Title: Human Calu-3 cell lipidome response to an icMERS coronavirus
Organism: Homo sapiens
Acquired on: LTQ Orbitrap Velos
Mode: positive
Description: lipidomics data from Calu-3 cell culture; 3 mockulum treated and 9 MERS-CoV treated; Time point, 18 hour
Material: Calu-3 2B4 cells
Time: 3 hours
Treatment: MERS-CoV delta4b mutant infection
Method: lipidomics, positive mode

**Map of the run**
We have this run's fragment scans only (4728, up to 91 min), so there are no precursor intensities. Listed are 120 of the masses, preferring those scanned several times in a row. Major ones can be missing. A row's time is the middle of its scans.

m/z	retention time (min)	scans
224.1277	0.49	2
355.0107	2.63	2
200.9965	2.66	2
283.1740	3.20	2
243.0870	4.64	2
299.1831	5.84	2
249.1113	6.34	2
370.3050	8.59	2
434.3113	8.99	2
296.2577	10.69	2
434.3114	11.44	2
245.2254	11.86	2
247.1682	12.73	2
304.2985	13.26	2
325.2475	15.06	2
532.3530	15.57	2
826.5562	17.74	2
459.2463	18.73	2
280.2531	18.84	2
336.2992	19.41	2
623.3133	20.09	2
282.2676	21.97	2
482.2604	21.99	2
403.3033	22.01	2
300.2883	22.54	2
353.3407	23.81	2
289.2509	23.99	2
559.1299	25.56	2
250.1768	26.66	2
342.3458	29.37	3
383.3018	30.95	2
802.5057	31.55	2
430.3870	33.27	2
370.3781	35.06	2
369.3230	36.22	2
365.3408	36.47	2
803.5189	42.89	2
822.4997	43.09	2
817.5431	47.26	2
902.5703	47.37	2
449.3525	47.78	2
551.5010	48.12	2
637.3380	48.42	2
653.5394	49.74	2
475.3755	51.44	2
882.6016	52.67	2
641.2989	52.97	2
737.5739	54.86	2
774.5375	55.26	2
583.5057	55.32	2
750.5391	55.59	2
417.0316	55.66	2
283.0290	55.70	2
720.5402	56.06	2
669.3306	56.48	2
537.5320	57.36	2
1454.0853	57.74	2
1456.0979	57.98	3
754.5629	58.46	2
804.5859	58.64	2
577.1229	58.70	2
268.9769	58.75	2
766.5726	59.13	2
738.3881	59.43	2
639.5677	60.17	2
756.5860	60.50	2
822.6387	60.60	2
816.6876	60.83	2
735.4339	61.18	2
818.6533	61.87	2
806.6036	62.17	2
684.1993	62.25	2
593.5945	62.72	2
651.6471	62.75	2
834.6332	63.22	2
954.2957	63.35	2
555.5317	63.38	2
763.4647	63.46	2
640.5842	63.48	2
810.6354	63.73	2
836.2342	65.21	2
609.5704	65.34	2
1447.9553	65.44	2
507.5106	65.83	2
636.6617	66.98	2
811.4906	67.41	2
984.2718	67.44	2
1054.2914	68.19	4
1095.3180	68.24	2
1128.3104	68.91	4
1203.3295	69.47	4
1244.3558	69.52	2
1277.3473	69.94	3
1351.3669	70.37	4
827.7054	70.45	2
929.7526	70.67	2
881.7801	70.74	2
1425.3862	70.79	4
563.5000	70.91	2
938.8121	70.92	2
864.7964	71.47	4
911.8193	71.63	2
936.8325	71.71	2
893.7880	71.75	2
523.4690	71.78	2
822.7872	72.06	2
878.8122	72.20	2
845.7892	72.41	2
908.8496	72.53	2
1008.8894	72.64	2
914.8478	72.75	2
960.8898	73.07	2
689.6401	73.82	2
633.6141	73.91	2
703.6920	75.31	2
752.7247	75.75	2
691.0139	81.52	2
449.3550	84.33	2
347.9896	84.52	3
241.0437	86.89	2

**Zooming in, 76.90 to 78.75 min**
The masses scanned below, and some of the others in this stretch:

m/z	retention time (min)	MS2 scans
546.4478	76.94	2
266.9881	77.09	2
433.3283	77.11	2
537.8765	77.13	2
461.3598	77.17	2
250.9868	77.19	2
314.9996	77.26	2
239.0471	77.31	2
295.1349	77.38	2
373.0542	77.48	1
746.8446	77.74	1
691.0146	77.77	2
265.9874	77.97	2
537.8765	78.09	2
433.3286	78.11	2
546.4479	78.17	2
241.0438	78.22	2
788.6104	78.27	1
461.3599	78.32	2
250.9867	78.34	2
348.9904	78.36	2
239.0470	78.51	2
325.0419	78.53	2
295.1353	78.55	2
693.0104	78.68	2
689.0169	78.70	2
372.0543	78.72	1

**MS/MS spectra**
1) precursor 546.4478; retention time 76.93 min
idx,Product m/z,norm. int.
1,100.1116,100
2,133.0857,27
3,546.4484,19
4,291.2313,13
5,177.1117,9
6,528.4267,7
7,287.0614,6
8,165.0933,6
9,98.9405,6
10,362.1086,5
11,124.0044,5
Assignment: Best ion formula, uncertain: C34H60NO4+. A better scan would help confirm this. Confidence 0.68.

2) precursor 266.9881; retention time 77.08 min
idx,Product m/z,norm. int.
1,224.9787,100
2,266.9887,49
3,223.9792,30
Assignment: Reads as inorganic or metal-containing ion. Confidence 0.80.

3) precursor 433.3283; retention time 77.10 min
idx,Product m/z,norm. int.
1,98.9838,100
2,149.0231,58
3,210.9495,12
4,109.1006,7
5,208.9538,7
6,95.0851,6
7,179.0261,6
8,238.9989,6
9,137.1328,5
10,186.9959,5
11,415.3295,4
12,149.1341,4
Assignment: Best ion formula, uncertain: C27H45O4+.

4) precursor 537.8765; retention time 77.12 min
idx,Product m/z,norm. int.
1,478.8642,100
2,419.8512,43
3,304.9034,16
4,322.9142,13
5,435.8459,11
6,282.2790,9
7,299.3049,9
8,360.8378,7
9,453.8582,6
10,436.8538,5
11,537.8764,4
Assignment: Reads as inorganic or metal-containing ion. Confidence 0.80.

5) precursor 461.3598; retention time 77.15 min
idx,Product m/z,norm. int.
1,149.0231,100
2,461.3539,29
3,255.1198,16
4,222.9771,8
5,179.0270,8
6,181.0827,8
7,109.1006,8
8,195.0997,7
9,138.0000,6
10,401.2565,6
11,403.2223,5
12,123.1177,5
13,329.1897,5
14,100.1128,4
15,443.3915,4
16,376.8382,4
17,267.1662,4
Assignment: Best ion formula, uncertain: C29H49O4+. A better scan would help confirm this. Confidence 0.81.
Possible structures for C29H48O4 [M+H]+ (probability): 1-O-decyl 2-O-undecyl benzene-1,2-dicarboxylate, CCCCCCCCCCCOC(=O)c1ccccc1C(=O)OCCCCCCCCCC (9%); 1-O-decyl 2-O-(9-methyldecyl) benzene-1,2-dicarboxylate, CCCCCCCCCCOC(=O)c1ccccc1C(=O)OCCCCCCCCC(C)C (4%); 2-O-heptan-2-yl 1-O-tetradecyl benzene-1,2-dicarboxylate, CCCCCCCCCCCCCCOC(=O)c1ccccc1C(=O)OC(C)CCCCC (3%); not listed (84%)

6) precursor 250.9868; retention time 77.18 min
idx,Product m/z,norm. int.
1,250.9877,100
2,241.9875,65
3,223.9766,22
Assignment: Reads as inorganic or metal-containing ion. Confidence 0.80.

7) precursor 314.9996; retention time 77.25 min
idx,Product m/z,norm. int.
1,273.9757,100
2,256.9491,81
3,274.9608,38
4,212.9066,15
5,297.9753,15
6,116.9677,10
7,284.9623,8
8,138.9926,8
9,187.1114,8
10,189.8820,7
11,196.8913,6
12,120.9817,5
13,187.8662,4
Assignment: Reads as inorganic or metal-containing ion. Confidence 0.80.

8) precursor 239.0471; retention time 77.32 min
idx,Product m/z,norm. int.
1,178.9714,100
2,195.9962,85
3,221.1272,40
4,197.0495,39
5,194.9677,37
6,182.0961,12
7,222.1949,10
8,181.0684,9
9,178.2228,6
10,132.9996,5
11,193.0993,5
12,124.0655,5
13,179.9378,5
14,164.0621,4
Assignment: Reads as inorganic or metal-containing ion. A better scan would help confirm this. Confidence 0.78.

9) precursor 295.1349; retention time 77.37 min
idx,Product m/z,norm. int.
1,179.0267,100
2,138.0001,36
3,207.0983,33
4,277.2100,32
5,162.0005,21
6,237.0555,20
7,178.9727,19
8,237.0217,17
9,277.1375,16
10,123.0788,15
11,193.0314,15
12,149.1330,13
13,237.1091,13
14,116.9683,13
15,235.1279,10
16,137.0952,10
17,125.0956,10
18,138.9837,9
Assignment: Low-mass fragments fit 149.1330 C11H17+. Formula: undetermined. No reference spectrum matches.

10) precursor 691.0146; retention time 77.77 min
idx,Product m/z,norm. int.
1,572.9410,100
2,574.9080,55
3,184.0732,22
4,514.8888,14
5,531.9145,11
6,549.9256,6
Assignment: Reads as inorganic or metal-containing ion. Confidence 0.80.

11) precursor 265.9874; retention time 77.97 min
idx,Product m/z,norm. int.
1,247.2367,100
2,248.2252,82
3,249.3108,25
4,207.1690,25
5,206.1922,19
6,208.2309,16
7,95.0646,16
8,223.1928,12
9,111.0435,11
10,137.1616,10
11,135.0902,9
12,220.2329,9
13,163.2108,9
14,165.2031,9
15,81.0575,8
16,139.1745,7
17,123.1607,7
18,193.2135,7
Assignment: Reads as inorganic or metal-containing ion. A better scan would help confirm this. Confidence 0.78.

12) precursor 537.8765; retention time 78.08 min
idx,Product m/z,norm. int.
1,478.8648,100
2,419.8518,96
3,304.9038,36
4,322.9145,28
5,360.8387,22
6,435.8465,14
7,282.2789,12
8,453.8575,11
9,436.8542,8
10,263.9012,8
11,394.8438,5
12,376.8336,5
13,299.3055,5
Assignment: Reads as inorganic or metal-containing ion. Confidence 0.80.

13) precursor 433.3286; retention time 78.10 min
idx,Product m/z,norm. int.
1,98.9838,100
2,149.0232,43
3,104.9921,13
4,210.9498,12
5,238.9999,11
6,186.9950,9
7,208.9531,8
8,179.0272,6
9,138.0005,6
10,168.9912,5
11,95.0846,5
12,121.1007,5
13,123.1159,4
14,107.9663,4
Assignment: Best ion formula, uncertain: C27H45O4+. A better scan would help confirm this.

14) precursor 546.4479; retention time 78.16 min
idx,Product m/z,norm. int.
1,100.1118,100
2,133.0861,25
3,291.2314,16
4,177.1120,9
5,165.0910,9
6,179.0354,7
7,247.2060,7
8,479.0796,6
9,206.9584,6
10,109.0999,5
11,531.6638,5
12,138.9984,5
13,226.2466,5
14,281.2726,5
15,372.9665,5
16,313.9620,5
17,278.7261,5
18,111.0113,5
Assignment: Best ion formula, uncertain: C34H60NO4+. A better scan would help confirm this. Confidence 0.75.

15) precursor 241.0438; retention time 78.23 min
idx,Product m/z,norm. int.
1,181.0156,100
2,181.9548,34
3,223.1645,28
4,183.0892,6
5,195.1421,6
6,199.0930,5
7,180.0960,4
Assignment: Reads as inorganic or metal-containing ion. A better scan would help confirm this. Confidence 0.78.

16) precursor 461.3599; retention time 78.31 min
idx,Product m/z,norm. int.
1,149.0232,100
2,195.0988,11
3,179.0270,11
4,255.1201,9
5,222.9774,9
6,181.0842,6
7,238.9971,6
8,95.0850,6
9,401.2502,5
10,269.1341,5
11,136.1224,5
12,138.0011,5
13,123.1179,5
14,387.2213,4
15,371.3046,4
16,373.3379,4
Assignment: C29H49O4+; most likely C29H48O4 as [M+H]+. No structure assigned. A better scan would help confirm this. Confidence 0.80.
Possible structures for C29H48O4 [M+H]+ (probability): 1-O-decyl 2-O-undecyl benzene-1,2-dicarboxylate, CCCCCCCCCCCOC(=O)c1ccccc1C(=O)OCCCCCCCCCC (12%); 2-henicosoxycarbonylbenzoic acid, CCCCCCCCCCCCCCCCCCCCCOC(=O)c1ccccc1C(=O)O (4%); 1-O-octyl 2-O-tridecyl benzene-1,2-dicarboxylate, CCCCCCCCCCCCCOC(=O)c1ccccc1C(=O)OCCCCCCCC (3%); not listed (81%)

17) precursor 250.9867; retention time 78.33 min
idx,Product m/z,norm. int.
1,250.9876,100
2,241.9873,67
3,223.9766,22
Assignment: Reads as inorganic or metal-containing ion. Confidence 0.80.

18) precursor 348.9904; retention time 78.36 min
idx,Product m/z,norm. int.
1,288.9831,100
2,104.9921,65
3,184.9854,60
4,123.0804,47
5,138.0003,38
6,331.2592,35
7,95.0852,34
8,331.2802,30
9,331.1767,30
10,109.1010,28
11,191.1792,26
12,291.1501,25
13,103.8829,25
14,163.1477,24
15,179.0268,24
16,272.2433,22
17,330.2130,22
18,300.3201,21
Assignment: Low-mass fragments fit 123.0804 C8H11O+, 109.1010 C8H13+, 95.0852 C7H11+. Formula: undetermined. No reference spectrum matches.

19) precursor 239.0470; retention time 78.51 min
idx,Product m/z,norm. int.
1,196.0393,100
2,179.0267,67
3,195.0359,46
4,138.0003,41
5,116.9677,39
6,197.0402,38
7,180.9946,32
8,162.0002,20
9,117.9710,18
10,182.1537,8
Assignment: Reads as inorganic or metal-containing ion. A better scan would help confirm this. Confidence 0.78.

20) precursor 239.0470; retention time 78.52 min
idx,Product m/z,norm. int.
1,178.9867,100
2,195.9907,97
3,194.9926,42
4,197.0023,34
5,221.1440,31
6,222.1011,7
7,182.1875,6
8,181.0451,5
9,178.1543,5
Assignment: Reads as inorganic or metal-containing ion. A better scan would help confirm this. Confidence 0.78.

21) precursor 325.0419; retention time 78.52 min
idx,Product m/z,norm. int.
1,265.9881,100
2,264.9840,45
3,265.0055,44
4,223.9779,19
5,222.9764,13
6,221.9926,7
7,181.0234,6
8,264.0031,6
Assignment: Probably not a sample metabolite as such: calcium adduct ion, CaC16H15NO2S+. Confidence 0.63.

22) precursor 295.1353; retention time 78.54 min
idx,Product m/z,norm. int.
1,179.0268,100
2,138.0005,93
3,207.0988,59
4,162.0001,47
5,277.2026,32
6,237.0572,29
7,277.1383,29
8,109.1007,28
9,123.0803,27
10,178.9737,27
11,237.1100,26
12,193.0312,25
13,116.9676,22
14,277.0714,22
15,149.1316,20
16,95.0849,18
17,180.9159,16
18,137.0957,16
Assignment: Low-mass fragments fit 149.1316 C11H17+, 123.0803 C8H11O+, 109.1007 C8H13+, 95.0849 C7H11+. Formula: undetermined. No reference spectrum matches.

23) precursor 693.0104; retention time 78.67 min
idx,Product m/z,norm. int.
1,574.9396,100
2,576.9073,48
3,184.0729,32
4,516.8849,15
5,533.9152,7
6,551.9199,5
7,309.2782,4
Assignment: Reads as inorganic or metal-containing ion. Confidence 0.80.

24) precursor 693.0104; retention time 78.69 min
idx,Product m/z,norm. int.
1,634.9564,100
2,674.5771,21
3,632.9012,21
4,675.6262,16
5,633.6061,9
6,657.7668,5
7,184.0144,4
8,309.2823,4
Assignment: Reads as inorganic or metal-containing ion. Confidence 0.65.

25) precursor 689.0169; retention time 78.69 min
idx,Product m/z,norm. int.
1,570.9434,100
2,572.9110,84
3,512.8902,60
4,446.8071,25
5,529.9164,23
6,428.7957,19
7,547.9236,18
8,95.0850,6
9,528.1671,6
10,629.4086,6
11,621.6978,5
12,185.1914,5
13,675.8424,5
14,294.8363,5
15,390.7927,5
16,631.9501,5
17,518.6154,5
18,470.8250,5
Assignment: Reads as inorganic or metal-containing ion. Confidence 0.80.

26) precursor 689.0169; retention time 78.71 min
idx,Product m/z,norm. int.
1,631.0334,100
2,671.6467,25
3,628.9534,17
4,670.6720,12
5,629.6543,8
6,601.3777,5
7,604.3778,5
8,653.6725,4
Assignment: Reads as inorganic or metal-containing ion. A better scan would help confirm this. Confidence 0.78.

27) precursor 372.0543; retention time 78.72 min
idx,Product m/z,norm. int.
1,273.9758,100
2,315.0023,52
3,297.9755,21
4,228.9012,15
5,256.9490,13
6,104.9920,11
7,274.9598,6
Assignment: Reads as inorganic or metal-containing ion. Confidence 0.80.

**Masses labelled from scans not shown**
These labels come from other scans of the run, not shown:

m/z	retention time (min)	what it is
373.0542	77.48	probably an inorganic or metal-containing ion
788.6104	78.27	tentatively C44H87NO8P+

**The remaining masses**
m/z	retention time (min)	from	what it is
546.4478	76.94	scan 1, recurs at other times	tentatively C34H60NO4+ (perhaps background, or a peak's tail)
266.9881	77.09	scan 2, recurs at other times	probably an inorganic or metal-containing ion (perhaps background, or a peak's tail)
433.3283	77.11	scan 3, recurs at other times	tentatively C27H45O4+ (perhaps background, or a peak's tail)
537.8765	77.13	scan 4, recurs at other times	probably an inorganic or metal-containing ion (perhaps background, or a peak's tail)
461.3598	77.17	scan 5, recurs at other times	tentatively C29H49O4+ (perhaps background, or a peak's tail)
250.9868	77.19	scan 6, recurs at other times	probably an inorganic or metal-containing ion (perhaps background, or a peak's tail)
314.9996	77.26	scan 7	probably an inorganic or metal-containing ion
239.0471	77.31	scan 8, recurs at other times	probably an inorganic or metal-containing ion (perhaps background, or a peak's tail)
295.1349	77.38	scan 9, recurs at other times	not assigned (perhaps background, or a peak's tail)
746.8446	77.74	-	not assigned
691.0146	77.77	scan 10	probably an inorganic or metal-containing ion
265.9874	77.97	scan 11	probably an inorganic or metal-containing ion
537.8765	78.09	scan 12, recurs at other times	probably an inorganic or metal-containing ion (perhaps background, or a peak's tail)
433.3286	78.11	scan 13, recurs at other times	tentatively C27H45O4+ (perhaps background, or a peak's tail)
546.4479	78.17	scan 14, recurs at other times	tentatively C34H60NO4+ (perhaps background, or a peak's tail)
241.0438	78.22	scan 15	probably an inorganic or metal-containing ion
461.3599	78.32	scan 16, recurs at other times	probably C29H48O4 [M+H]+ (perhaps background, or a peak's tail)
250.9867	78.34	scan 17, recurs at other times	probably an inorganic or metal-containing ion (perhaps background, or a peak's tail)
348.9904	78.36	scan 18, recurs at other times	not assigned (perhaps background, or a peak's tail)
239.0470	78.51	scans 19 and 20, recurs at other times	probably an inorganic or metal-containing ion (perhaps background, or a peak's tail)
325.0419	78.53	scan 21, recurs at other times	probably a calcium adduct ion (perhaps background, or a peak's tail)
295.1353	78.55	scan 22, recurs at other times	not assigned (perhaps background, or a peak's tail)
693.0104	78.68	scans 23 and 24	probably an inorganic or metal-containing ion
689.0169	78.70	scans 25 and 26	probably an inorganic or metal-containing ion
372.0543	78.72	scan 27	probably an inorganic or metal-containing ion